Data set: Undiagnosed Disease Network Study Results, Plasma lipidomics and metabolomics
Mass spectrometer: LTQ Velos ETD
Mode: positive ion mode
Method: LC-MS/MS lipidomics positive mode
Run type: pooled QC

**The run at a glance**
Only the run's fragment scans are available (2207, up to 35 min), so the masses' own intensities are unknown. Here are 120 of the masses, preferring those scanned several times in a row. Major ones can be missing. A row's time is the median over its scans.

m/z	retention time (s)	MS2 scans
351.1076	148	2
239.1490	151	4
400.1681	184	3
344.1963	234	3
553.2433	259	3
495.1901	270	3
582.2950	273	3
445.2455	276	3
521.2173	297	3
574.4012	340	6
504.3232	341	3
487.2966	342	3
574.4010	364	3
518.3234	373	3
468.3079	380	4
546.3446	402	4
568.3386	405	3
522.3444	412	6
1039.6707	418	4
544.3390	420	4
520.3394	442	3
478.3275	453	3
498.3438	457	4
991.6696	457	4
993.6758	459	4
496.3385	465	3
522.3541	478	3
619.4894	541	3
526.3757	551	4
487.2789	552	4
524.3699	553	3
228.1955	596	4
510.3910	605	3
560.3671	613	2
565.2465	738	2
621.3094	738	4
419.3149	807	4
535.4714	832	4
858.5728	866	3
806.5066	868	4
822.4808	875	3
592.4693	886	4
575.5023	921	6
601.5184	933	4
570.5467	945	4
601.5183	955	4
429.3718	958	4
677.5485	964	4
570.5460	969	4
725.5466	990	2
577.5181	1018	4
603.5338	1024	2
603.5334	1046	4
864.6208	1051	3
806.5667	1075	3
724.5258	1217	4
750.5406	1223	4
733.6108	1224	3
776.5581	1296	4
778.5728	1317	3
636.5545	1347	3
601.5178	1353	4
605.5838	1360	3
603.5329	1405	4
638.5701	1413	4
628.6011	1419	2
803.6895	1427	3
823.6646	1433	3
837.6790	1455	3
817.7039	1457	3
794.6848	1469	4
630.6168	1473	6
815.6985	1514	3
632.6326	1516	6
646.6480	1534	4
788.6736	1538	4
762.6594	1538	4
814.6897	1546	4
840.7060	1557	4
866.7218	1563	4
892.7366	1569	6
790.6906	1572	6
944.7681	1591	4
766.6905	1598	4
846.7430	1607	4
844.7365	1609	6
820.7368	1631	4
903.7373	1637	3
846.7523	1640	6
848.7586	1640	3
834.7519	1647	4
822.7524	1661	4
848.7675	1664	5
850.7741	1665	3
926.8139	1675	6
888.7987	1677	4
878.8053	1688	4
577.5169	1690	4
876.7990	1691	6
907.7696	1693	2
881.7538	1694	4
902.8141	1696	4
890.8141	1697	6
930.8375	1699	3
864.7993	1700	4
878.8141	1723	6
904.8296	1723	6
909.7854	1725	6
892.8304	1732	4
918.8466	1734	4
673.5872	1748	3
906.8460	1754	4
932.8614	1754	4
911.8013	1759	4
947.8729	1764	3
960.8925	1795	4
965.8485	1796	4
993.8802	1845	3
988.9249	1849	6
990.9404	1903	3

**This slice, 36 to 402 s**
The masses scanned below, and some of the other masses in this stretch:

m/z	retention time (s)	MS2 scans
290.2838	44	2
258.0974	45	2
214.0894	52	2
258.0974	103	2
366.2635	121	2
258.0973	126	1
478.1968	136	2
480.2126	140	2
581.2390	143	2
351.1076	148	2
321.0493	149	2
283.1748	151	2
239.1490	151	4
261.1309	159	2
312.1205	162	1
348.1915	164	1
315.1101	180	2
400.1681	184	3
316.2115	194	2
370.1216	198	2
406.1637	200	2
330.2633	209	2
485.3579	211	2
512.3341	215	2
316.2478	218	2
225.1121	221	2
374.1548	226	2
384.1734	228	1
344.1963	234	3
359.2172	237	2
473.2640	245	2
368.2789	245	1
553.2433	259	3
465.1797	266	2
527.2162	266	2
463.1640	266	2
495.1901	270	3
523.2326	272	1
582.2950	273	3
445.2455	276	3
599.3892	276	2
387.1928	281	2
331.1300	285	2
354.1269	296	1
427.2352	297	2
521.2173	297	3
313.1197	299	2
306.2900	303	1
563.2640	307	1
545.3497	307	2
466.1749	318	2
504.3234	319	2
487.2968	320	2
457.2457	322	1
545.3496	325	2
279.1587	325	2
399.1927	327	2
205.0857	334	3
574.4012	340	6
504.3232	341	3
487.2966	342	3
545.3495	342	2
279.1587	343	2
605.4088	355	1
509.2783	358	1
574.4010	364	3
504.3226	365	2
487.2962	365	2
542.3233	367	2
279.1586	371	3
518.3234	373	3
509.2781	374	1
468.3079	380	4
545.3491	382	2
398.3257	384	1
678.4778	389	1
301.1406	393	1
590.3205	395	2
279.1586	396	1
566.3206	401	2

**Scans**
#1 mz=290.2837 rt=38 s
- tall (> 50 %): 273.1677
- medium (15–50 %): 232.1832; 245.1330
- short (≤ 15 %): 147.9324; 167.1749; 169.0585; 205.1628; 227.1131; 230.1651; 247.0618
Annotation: Tentative composition C20H36N+. Some main peaks are unassigned, so the spectrum may be mixed.

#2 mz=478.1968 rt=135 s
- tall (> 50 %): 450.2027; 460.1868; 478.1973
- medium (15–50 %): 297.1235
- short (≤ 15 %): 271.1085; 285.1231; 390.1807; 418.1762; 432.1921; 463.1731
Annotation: Composition C26H28N3O6+; not identified further. Estimated probability 1.00.
Annotated peaks: 478.1973: C26H28N3O6+ (precursor); 460.1868: C26H26N3O5+; 450.2027: C25H28N3O5+; 432.1921: C25H26N3O4+; 390.1807: C23H24N3O3+; 297.1235: C17H17N2O3+; 285.1231: C16H17N2O3+
Structure candidates for C26H27N3O6 [M+H]+, most likely first: C=CC1=C(C)C(=O)N=C1C=c1[nH]c(=Cc2[nH]c(C=O)c(C)c2CCC(=O)O)c(CCC(=O)O)c1C (in silico) 0.06; C=CC1=C(C)C(C=c2[nH]c(=Cc3[nH]c(C=O)c(C)c3CCC(=O)O)c(CCC(=O)O)c2C)=NC1=O (in silico) 0.06; not listed 0.88

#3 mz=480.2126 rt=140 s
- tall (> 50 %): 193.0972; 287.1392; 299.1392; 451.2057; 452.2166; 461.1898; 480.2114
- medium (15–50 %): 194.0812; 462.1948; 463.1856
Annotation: Likely formula C26H29N3O6 ([M+H]+, ion C26H30N3O6+). A better scan would help confirm this. Estimated probability 0.78.
Annotated peaks: 480.2114: C26H30N3O6+ (precursor); 463.1856: C26H27N2O6+; 452.2166: C25H30N3O5+; 299.1392: C17H19N2O3+; 287.1392: C16H19N2O3+; 194.0812: C10H12NO3+; 193.0972: C10H13N2O2+
Structure candidates for C26H29N3O6 [M+H]+, most likely first: C=CC1=C(C)C(=Cc2[nH]c(Cc3[nH]c(C=O)c(C)c3CCC(=O)O)c(CCC(=O)O)c2C)NC1=O 0.16; C=CC1=C(C)C(=O)NC1=Cc1[nH]c(Cc2[nH]c(C=O)c(C)c2CCC(=O)O)c(CCC(=O)O)c1C 0.13; not listed 0.71

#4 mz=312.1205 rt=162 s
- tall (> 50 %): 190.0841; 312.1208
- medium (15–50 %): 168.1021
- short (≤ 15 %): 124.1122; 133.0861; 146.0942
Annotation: [M+Na]+ of C16H19NO4: Benzoylecgonine, CN1C2CCC1C(C(=O)O)C(OC(=O)c1ccccc1)C2. Estimated probability 0.93.
Annotated peaks: 312.1208: C16H19NNaO4+ (precursor); 190.0841: C9H13NNaO2+; 168.1021: C9H14NO2+ (*C1CC2CCC(C1C(=O)O)N2C); 146.0942: C8H13NNa+; 124.1122: C8H14N+
Structure candidates for C16H19NO4 [M+Na]+, most likely first: Benzoylecgonine, CN1C2CCC1C(C(=O)O)C(OC(=O)c1ccccc1)C2 0.93; not listed 0.07

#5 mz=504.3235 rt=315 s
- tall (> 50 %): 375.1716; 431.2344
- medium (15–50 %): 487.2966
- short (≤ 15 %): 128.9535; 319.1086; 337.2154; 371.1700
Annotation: Tentative composition C29H47NO4P+. Estimated probability 0.59.
Annotated peaks: 487.2966: C29H44O4P+; 431.2344: C25H36O4P+; 375.1716: C21H28O4P+; 319.1086: C17H20O4P+
Structure candidates for C29H43O4P [M+NH4]+, most likely first: CC(C)(C)c1cc2c(c(C(C)(C)C)c1)OP(=O)(O)Oc1c(cc(C(C)(C)C)cc1C(C)(C)C)C2 0.47; not listed 0.53

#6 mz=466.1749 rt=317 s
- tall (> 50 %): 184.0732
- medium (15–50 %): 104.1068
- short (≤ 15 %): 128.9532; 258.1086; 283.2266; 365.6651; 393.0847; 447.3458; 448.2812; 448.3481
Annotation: By mass alone: 104.1068 C5H14NO+. Possible markers: 104.1068 (choline). Ranked ion formulas (unconfirmed): C19H34NO8P2+ 0.13.

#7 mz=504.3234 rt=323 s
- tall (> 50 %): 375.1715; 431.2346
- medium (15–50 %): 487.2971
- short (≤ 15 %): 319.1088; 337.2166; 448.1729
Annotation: Tentative composition C29H47NO4P+. Estimated probability 0.59.
Annotated peaks: 487.2971: C29H44O4P+; 431.2346: C25H36O4P+; 375.1715: C21H28O4P+; 319.1088: C17H20O4P+
Structure candidates for C29H43O4P [M+NH4]+, most likely first: CC(C)(C)c1cc2c(c(C(C)(C)C)c1)OP(=O)(O)Oc1c(cc(C(C)(C)C)cc1C(C)(C)C)C2 0.47; not listed 0.53

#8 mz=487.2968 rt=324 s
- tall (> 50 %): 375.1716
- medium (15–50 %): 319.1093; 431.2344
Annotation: Tentatively CC(C)(C)c1cc2c(c(C(C)(C)C)c1)OP(=O)(O)Oc1c(cc(C(C)(C)C)cc1C(C)(C)C)C2 (C29H43O4P, [M+H]+). Estimated probability 0.53.
Annotated peaks: 431.2344: C25H36O4P+; 375.1716: C21H28O4P+; 319.1093: C17H20O4P+
Structure candidates for C29H43O4P [M+H]+, most likely first: CC(C)(C)c1cc2c(c(C(C)(C)C)c1)OP(=O)(O)Oc1c(cc(C(C)(C)C)cc1C(C)(C)C)C2 0.53; CC(C)(C)c1ccc2c(C(C)(C)C)c1Cc1c(C(C)(C)C)ccc(c1C(C)(C)C)OP(=O)(O)O2 0.04; COP1(=O)Oc2c(cc(C(C)(C)C)cc2C(C)(C)C)-c2cc(C(C)(C)C)cc(C(C)(C)C)c2O1 0.04; CC(C)(C)c1cc2c(c(C(C)(C)C)c1)Cc1c(cc(C(C)(C)C)cc1C(C)(C)C)OP(=O)(O)O2 0.04; not listed 0.35

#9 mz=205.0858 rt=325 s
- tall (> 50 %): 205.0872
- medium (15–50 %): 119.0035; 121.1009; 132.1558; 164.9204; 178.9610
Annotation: Likely inorganic or metal-containing ion. A better scan would help confirm this. Estimated probability 0.78.

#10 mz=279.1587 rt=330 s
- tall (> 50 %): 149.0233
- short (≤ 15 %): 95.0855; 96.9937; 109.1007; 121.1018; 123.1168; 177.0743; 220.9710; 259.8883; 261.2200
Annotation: Tentatively Dibutyl phthalate, CCCCOC(=O)c1ccccc1C(=O)OCCCC or a related isomer (C16H22O4, [M+H]+). Estimated probability 0.51. Class: Benzene and substituted derivatives.
Annotated peaks: 149.0233: C8H5O3+; 109.1007: C8H13+; 95.0855: C7H11+

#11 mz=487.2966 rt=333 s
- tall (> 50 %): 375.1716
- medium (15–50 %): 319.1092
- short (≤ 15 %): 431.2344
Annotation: Tentatively CC(C)(C)c1cc2c(c(C(C)(C)C)c1)OP(=O)(O)Oc1c(cc(C(C)(C)C)cc1C(C)(C)C)C2 (C29H43O4P, [M+H]+). Estimated probability 0.53.
Annotated peaks: 431.2344: C25H36O4P+; 375.1716: C21H28O4P+; 319.1092: C17H20O4P+
Structure candidates for C29H43O4P [M+H]+, most likely first: CC(C)(C)c1cc2c(c(C(C)(C)C)c1)OP(=O)(O)Oc1c(cc(C(C)(C)C)cc1C(C)(C)C)C2 0.53; CC(C)(C)c1ccc2c(C(C)(C)C)c1Cc1c(C(C)(C)C)ccc(c1C(C)(C)C)OP(=O)(O)O2 0.04; COP1(=O)Oc2c(cc(C(C)(C)C)cc2C(C)(C)C)-c2cc(C(C)(C)C)cc(C(C)(C)C)c2O1 0.04; CC(C)(C)c1cc2c(c(C(C)(C)C)c1)Cc1c(cc(C(C)(C)C)cc1C(C)(C)C)OP(=O)(O)O2 0.04; not listed 0.35

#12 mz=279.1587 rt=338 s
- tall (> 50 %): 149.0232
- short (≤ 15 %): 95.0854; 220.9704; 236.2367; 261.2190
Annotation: Tentatively Dibutyl phthalate, CCCCOC(=O)c1ccccc1C(=O)OCCCC or a related isomer (C16H22O4, [M+H]+). Estimated probability 0.51. Class: Benzene and substituted derivatives.
Annotated peaks: 149.0232: C8H5O3+; 95.0854: C7H11+

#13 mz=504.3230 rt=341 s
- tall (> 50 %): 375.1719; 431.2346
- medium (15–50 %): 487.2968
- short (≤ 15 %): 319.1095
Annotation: Appears at about the same time as scan 11, and the two masses fit one molecule, C29H43O4P, as [M+H]+ there and [M+NH4]+ here. The ion is then C29H47NO4P+.
Annotated peaks: 487.2968: C29H44O4P+; 431.2346: C25H36O4P+; 375.1719: C21H28O4P+; 319.1095: C17H20O4P+
Structure candidates for C29H43O4P [M+NH4]+, most likely first: CC(C)(C)c1cc2c(c(C(C)(C)C)c1)OP(=O)(O)Oc1c(cc(C(C)(C)C)cc1C(C)(C)C)C2 0.47; not listed 0.53

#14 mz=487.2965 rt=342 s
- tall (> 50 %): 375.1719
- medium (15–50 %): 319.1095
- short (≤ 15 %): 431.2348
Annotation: Tentatively CC(C)(C)c1cc2c(c(C(C)(C)C)c1)OP(=O)(O)Oc1c(cc(C(C)(C)C)cc1C(C)(C)C)C2 (C29H43O4P, [M+H]+). Estimated probability 0.53. Class: Organic phosphoric acids and derivatives.
Annotated peaks: 431.2348: C25H36O4P+; 375.1719: C21H28O4P+; 319.1095: C17H20O4P+
Structure candidates for C29H43O4P [M+H]+, most likely first: CC(C)(C)c1cc2c(c(C(C)(C)C)c1)OP(=O)(O)Oc1c(cc(C(C)(C)C)cc1C(C)(C)C)C2 0.53; CC(C)(C)c1ccc2c(C(C)(C)C)c1Cc1c(C(C)(C)C)ccc(c1C(C)(C)C)OP(=O)(O)O2 0.04; COP1(=O)Oc2c(cc(C(C)(C)C)cc2C(C)(C)C)-c2cc(C(C)(C)C)cc(C(C)(C)C)c2O1 0.04; CC(C)(C)c1cc2c(c(C(C)(C)C)c1)Cc1c(cc(C(C)(C)C)cc1C(C)(C)C)OP(=O)(O)O2 0.04; not listed 0.35

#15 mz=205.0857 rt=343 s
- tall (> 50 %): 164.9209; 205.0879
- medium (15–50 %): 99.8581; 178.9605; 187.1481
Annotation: Likely inorganic or metal-containing ion. A better scan would help confirm this. Estimated probability 0.78.

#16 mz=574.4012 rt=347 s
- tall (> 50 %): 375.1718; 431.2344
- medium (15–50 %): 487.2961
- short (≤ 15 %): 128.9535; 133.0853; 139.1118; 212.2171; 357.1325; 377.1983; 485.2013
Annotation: Ranked ion formulas (unconfirmed): C34H57NO4P+ 0.24.

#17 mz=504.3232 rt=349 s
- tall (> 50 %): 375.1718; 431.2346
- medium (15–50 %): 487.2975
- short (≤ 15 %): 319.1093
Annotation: This mass peaks at the same time as that of scan 11, and together they fit one molecule, C29H43O4P, as [M+H]+ there and [M+NH4]+ here. The ion is then C29H47NO4P+.
Annotated peaks: 487.2975: C29H44O4P+; 431.2346: C25H36O4P+; 375.1718: C21H28O4P+; 319.1093: C17H20O4P+
Structure candidates for C29H43O4P [M+NH4]+, most likely first: CC(C)(C)c1cc2c(c(C(C)(C)C)c1)OP(=O)(O)Oc1c(cc(C(C)(C)C)cc1C(C)(C)C)C2 0.47; not listed 0.53

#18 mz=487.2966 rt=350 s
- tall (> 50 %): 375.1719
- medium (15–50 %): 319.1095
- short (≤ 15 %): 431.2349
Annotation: Tentatively CC(C)(C)c1cc2c(c(C(C)(C)C)c1)OP(=O)(O)Oc1c(cc(C(C)(C)C)cc1C(C)(C)C)C2 (C29H43O4P, [M+H]+). Estimated probability 0.54. Class: Organic phosphoric acids and derivatives.
Annotated peaks: 431.2349: C25H36O4P+; 375.1719: C21H28O4P+; 319.1095: C17H20O4P+
Structure candidates for C29H43O4P [M+H]+, most likely first: CC(C)(C)c1cc2c(c(C(C)(C)C)c1)OP(=O)(O)Oc1c(cc(C(C)(C)C)cc1C(C)(C)C)C2 0.54; CC(C)(C)c1ccc2c(C(C)(C)C)c1Cc1c(C(C)(C)C)ccc(c1C(C)(C)C)OP(=O)(O)O2 0.04; COP1(=O)Oc2c(cc(C(C)(C)C)cc2C(C)(C)C)-c2cc(C(C)(C)C)cc(C(C)(C)C)c2O1 0.04; CC(C)(C)c1cc2c(c(C(C)(C)C)c1)Cc1c(cc(C(C)(C)C)cc1C(C)(C)C)OP(=O)(O)O2 0.04; not listed 0.34

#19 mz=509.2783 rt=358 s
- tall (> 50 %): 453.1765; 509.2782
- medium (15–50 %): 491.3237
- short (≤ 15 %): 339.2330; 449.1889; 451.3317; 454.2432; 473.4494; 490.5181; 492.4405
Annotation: Composition C29H43NaO4P+; not identified further. Another ion of the same compound would help confirm this.

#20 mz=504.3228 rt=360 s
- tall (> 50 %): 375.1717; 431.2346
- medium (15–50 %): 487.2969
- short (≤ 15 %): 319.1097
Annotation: Tentative composition C29H47NO4P+. Estimated probability 0.59.
Annotated peaks: 487.2969: C29H44O4P+; 431.2346: C25H36O4P+; 375.1717: C21H28O4P+; 319.1097: C17H20O4P+
Structure candidates for C29H43O4P [M+NH4]+, most likely first: CC(C)(C)c1cc2c(c(C(C)(C)C)c1)OP(=O)(O)Oc1c(cc(C(C)(C)C)cc1C(C)(C)C)C2 0.47; not listed 0.53

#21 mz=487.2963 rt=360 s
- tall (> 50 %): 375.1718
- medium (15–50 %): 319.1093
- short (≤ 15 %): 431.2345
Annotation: Tentatively CC(C)(C)c1cc2c(c(C(C)(C)C)c1)OP(=O)(O)Oc1c(cc(C(C)(C)C)cc1C(C)(C)C)C2 (C29H43O4P, [M+H]+). Estimated probability 0.53.
Annotated peaks: 431.2345: C25H36O4P+; 375.1718: C21H28O4P+; 319.1093: C17H20O4P+
Structure candidates for C29H43O4P [M+H]+, most likely first: CC(C)(C)c1cc2c(c(C(C)(C)C)c1)OP(=O)(O)Oc1c(cc(C(C)(C)C)cc1C(C)(C)C)C2 0.53; CC(C)(C)c1ccc2c(C(C)(C)C)c1Cc1c(C(C)(C)C)ccc(c1C(C)(C)C)OP(=O)(O)O2 0.04; COP1(=O)Oc2c(cc(C(C)(C)C)cc2C(C)(C)C)-c2cc(C(C)(C)C)cc(C(C)(C)C)c2O1 0.04; CC(C)(C)c1cc2c(c(C(C)(C)C)c1)Cc1c(cc(C(C)(C)C)cc1C(C)(C)C)OP(=O)(O)O2 0.04; not listed 0.35

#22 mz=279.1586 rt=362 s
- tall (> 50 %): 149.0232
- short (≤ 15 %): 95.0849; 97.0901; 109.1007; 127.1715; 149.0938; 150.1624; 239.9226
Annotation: Tentatively Dibutyl phthalate, CCCCOC(=O)c1ccccc1C(=O)OCCCC or a related isomer (C16H22O4, [M+H]+). Estimated probability 0.51.
Annotated peaks: 149.0232: C8H5O3+; 109.1007: C8H13+; 95.0849: C7H11+

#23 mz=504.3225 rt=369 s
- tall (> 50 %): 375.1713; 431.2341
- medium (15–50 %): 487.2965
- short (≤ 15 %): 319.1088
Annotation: Appears at about the same time as scan 21, and together they fit one molecule, C29H43O4P, as [M+H]+ there and [M+NH4]+ here. So this ion is probably C29H47NO4P+.
Annotated peaks: 487.2965: C29H44O4P+; 431.2341: C25H36O4P+; 375.1713: C21H28O4P+; 319.1088: C17H20O4P+
Structure candidates for C29H43O4P [M+NH4]+, most likely first: CC(C)(C)c1cc2c(c(C(C)(C)C)c1)OP(=O)(O)Oc1c(cc(C(C)(C)C)cc1C(C)(C)C)C2 0.47; not listed 0.53

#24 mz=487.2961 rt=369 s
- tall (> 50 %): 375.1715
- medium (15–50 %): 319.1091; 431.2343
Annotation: Tentatively CC(C)(C)c1cc2c(c(C(C)(C)C)c1)OP(=O)(O)Oc1c(cc(C(C)(C)C)cc1C(C)(C)C)C2 (C29H43O4P, [M+H]+). Estimated probability 0.54.
Annotated peaks: 431.2343: C25H36O4P+; 375.1715: C21H28O4P+; 319.1091: C17H20O4P+
Structure candidates for C29H43O4P [M+H]+, most likely first: CC(C)(C)c1cc2c(c(C(C)(C)C)c1)OP(=O)(O)Oc1c(cc(C(C)(C)C)cc1C(C)(C)C)C2 0.54; CC(C)(C)c1ccc2c(C(C)(C)C)c1Cc1c(C(C)(C)C)ccc(c1C(C)(C)C)OP(=O)(O)O2 0.04; COP1(=O)Oc2c(cc(C(C)(C)C)cc2C(C)(C)C)-c2cc(C(C)(C)C)cc(C(C)(C)C)c2O1 0.04; CC(C)(C)c1cc2c(c(C(C)(C)C)c1)Cc1c(cc(C(C)(C)C)cc1C(C)(C)C)OP(=O)(O)O2 0.04; not listed 0.34

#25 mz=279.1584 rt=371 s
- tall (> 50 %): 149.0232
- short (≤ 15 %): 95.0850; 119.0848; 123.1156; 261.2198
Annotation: Tentatively Dibutyl phthalate, CCCCOC(=O)c1ccccc1C(=O)OCCCC or a related isomer (C16H22O4, [M+H]+). Estimated probability 0.51.
Annotated peaks: 149.0232: C8H5O3+

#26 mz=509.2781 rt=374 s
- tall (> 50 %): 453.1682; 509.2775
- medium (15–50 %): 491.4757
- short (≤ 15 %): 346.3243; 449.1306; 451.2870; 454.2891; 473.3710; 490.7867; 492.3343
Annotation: Tentative composition C29H43NaO4P+. Another ion of the same compound would help confirm this.

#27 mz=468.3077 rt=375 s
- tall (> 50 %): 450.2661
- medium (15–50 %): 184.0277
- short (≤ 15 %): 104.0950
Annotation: Composition C22H47NO7P+; not identified further. A better scan would help confirm this. Some main peaks are unassigned, so the spectrum may be mixed.

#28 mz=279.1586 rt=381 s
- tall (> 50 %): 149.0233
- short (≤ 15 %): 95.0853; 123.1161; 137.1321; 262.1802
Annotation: Tentatively Dibutyl phthalate, CCCCOC(=O)c1ccccc1C(=O)OCCCC or a related isomer (C16H22O4, [M+H]+). Estimated probability 0.51.
Annotated peaks: 149.0233: C8H5O3+

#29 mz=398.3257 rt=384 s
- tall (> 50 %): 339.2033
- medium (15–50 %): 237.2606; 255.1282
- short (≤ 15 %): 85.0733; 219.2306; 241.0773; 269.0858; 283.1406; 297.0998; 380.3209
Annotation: Tentative composition C23H44NO4+. Some main peaks are unassigned, so the spectrum may be mixed.

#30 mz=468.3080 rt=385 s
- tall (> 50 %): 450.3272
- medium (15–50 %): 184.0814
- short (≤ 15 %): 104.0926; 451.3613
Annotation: Tentative composition C22H47NO7P+. A better scan would help confirm this. Some main peaks are unassigned, so the spectrum may be mixed.

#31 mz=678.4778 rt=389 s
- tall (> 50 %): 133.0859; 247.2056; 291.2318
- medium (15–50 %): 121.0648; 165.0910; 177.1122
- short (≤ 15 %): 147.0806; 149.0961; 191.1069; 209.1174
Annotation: Tentatively CCCCCCCCCc1ccc(OCCOCCOCCOCCOCCOCCOCCOCCOCCOCCO)cc1 or a related isomer (C35H64O11, [M+NH4]+). Estimated probability 0.53.
Annotated peaks: 291.2318: C19H31O2+; 247.2056: C17H27O+; 209.1174: C12H17O3+; 191.1069: C12H15O2+; 177.1122: C8H17O4+; 165.0910: C10H13O2+; 149.0961: C10H13O+; 147.0806: C10H11O+; 133.0859: C6H13O3+; 121.0648: C8H9O+
Structure candidates for C35H64O11 [M+NH4]+, most likely first: CCCCCCCCCc1ccc(OCCOCCOCCOCCOCCOCCOCCOCCOCCOCCO)cc1 0.34; CC(C)CC(C)CC(C)c1ccc(OCCOCCOCCOCCOCCOCCOCCOCCOCCOCCO)cc1 0.06; CCC(C)CCC(CC)c1ccc(OCCOCCOCCOCCOCCOCCOCCOCCOCCOCCO)cc1 0.06; CCCCCCC(C)(C)c1ccc(OCCOCCOCCOCCOCCOCCOCCOCCOCCOCCO)cc1 0.04; CC(C)CCCCCCc1ccc(OCCOCCOCCOCCOCCOCCOCCOCCOCCOCCO)cc1 0.03; not listed 0.47

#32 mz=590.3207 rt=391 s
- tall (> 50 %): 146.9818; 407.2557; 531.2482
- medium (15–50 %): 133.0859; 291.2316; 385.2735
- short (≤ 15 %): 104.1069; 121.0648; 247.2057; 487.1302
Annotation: Probably LPC 22:6, C30H50NO7P, as [M+Na]+. Estimated probability 0.75.
Annotated peaks: 531.2482: C27H41NaO7P+; 385.2735: C25H37O3+; 291.2316: C19H31O2+; 247.2057: C17H27O+; 146.9818: C2H5NaO4P+; 121.0648: C8H9O+; 104.1069: C5H14NO+

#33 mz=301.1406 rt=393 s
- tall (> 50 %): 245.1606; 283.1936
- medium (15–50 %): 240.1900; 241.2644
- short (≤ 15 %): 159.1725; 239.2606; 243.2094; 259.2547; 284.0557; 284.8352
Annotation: Composition C16H22NaO4+; not identified further. Another ion of the same compound would help confirm this. Some main peaks are unassigned, so the spectrum may be mixed.

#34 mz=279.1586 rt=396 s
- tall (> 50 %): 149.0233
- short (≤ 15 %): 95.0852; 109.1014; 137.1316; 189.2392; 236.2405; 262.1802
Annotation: Tentatively Dibutyl phthalate, CCCCOC(=O)c1ccccc1C(=O)OCCCC or a related isomer (C16H22O4, [M+H]+). Estimated probability 0.51.
Annotated peaks: 149.0233: C8H5O3+

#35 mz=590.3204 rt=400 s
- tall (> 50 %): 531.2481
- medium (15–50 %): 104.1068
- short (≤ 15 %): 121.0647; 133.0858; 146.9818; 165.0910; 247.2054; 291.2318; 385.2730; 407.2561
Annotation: Tentatively the lipid LPC 22:6 (C30H50NO7P, [M+Na]+). Estimated probability 0.64.
Annotated peaks: 531.2481: C27H41NaO7P+; 291.2318: C19H31O2+; 247.2054: C17H27O+; 165.0910: C10H13O2+; 146.9818: C2H5NaO4P+; 121.0647: C8H9O+; 104.1068: C5H14NO+

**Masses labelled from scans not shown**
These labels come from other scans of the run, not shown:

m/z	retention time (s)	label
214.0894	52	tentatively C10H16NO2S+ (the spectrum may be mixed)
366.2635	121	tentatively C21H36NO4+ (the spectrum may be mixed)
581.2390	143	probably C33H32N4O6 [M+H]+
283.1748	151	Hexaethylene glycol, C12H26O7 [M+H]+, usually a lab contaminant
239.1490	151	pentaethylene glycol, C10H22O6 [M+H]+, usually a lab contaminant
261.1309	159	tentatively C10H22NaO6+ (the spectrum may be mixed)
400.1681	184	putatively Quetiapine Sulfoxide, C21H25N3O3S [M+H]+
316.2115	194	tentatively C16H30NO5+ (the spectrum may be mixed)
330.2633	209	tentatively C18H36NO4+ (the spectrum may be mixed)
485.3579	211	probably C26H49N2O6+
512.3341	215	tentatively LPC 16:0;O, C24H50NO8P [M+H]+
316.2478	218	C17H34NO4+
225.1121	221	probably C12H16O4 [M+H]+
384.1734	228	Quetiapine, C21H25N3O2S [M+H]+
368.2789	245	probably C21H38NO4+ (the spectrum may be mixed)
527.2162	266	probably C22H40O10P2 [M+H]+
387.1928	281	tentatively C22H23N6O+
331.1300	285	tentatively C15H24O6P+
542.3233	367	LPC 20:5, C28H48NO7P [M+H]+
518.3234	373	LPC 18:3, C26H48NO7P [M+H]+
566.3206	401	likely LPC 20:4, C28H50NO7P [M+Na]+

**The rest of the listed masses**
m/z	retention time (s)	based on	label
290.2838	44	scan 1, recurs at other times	tentatively C20H36N+ (the spectrum may be mixed) (perhaps background, or a peak's tail)
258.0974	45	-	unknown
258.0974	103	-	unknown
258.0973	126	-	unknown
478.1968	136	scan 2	C26H28N3O6+
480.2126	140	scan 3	probably C26H29N3O6 [M+H]+
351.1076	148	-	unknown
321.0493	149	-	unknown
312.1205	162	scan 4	Benzoylecgonine, C16H19NO4 [M+Na]+
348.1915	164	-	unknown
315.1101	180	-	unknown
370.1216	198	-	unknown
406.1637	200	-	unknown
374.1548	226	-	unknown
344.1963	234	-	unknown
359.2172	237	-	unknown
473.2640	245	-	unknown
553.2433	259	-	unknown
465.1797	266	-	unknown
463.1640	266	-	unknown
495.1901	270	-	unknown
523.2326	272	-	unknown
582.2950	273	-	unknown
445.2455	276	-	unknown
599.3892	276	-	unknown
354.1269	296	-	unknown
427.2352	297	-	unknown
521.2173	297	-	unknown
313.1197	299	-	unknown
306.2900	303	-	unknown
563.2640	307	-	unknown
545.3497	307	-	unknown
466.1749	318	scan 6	unknown
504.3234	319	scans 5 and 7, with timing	probably [M+NH4]+ of the molecule that gives 487.2968 (C29H43O4P), usually a lab contaminant
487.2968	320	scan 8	tentatively CC(C)(C)c1cc2c(c(C(C)(C)C)c1)OP(=O)(O)Oc1c(cc(C(C)(C)C)cc1C(C)(C)C)C2, C29H43O4P [M+H]+, usually a lab contaminant
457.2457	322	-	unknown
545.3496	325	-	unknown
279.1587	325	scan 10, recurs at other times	tentatively Dibutyl phthalate or an isomer, C16H22O4 [M+H]+, usually a lab contaminant (perhaps background, or a peak's tail)
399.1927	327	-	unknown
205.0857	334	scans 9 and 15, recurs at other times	probably an inorganic or metal-containing ion (perhaps background, or a peak's tail)
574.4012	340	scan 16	unknown
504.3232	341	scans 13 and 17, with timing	probably [M+NH4]+ of the molecule that gives 487.2966 (C29H43O4P), usually a lab contaminant
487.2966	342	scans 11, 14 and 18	tentatively CC(C)(C)c1cc2c(c(C(C)(C)C)c1)OP(=O)(O)Oc1c(cc(C(C)(C)C)cc1C(C)(C)C)C2, C29H43O4P [M+H]+, usually a lab contaminant
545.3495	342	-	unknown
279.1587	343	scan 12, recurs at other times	tentatively Dibutyl phthalate or an isomer, C16H22O4 [M+H]+, usually a lab contaminant (perhaps background, or a peak's tail)
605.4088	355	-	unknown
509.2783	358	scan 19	probably C29H43NaO4P+
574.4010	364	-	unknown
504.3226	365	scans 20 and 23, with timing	probably [M+NH4]+ of the molecule that gives 487.2962 (C29H43O4P), usually a lab contaminant
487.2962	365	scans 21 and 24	tentatively CC(C)(C)c1cc2c(c(C(C)(C)C)c1)OP(=O)(O)Oc1c(cc(C(C)(C)C)cc1C(C)(C)C)C2, C29H43O4P [M+H]+, usually a lab contaminant
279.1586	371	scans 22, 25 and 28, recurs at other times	tentatively Dibutyl phthalate or an isomer, C16H22O4 [M+H]+, usually a lab contaminant (perhaps background, or a peak's tail)
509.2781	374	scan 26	tentatively C29H43NaO4P+
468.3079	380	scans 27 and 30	probably C22H47NO7P+ (the spectrum may be mixed)
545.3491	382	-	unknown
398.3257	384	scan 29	tentatively C23H44NO4+ (the spectrum may be mixed)
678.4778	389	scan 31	tentatively CCCCCCCCCc1ccc(OCCOCCOCCOCCOCCOCCOCCOCCOCCOCCO)cc1 or an isomer, C35H64O11 [M+NH4]+, usually a lab contaminant
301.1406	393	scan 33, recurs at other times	probably C16H22NaO4+ (the spectrum may be mixed) (perhaps background, or a peak's tail)
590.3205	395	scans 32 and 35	likely LPC 22:6, C30H50NO7P [M+Na]+
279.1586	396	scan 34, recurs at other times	tentatively Dibutyl phthalate or an isomer, C16H22O4 [M+H]+, usually a lab contaminant (perhaps background, or a peak's tail)

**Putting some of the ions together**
- At 320 s, 2 masses probably come from one molecule, tentatively CC(C)(C)c1cc2c(c(C(C)(C)C)c1)OP(=O)(O)Oc1c(cc(C(C)(C)C)cc1C(C)(C)C)C2 (C29H43O4P), usually a lab contaminant: 487.2968 [M+H]+ and 504.3234 [M+NH4]+.
- At 342 s, 2 masses probably come from one molecule, tentatively CC(C)(C)c1cc2c(c(C(C)(C)C)c1)OP(=O)(O)Oc1c(cc(C(C)(C)C)cc1C(C)(C)C)C2 (C29H43O4P), usually a lab contaminant: 487.2966 [M+H]+ and 504.3232 [M+NH4]+.
- At 365 s, 2 masses probably come from one molecule, tentatively CC(C)(C)c1cc2c(c(C(C)(C)C)c1)OP(=O)(O)Oc1c(cc(C(C)(C)C)cc1C(C)(C)C)C2 (C29H43O4P), usually a lab contaminant: 487.2962 [M+H]+ and 504.3226 [M+NH4]+.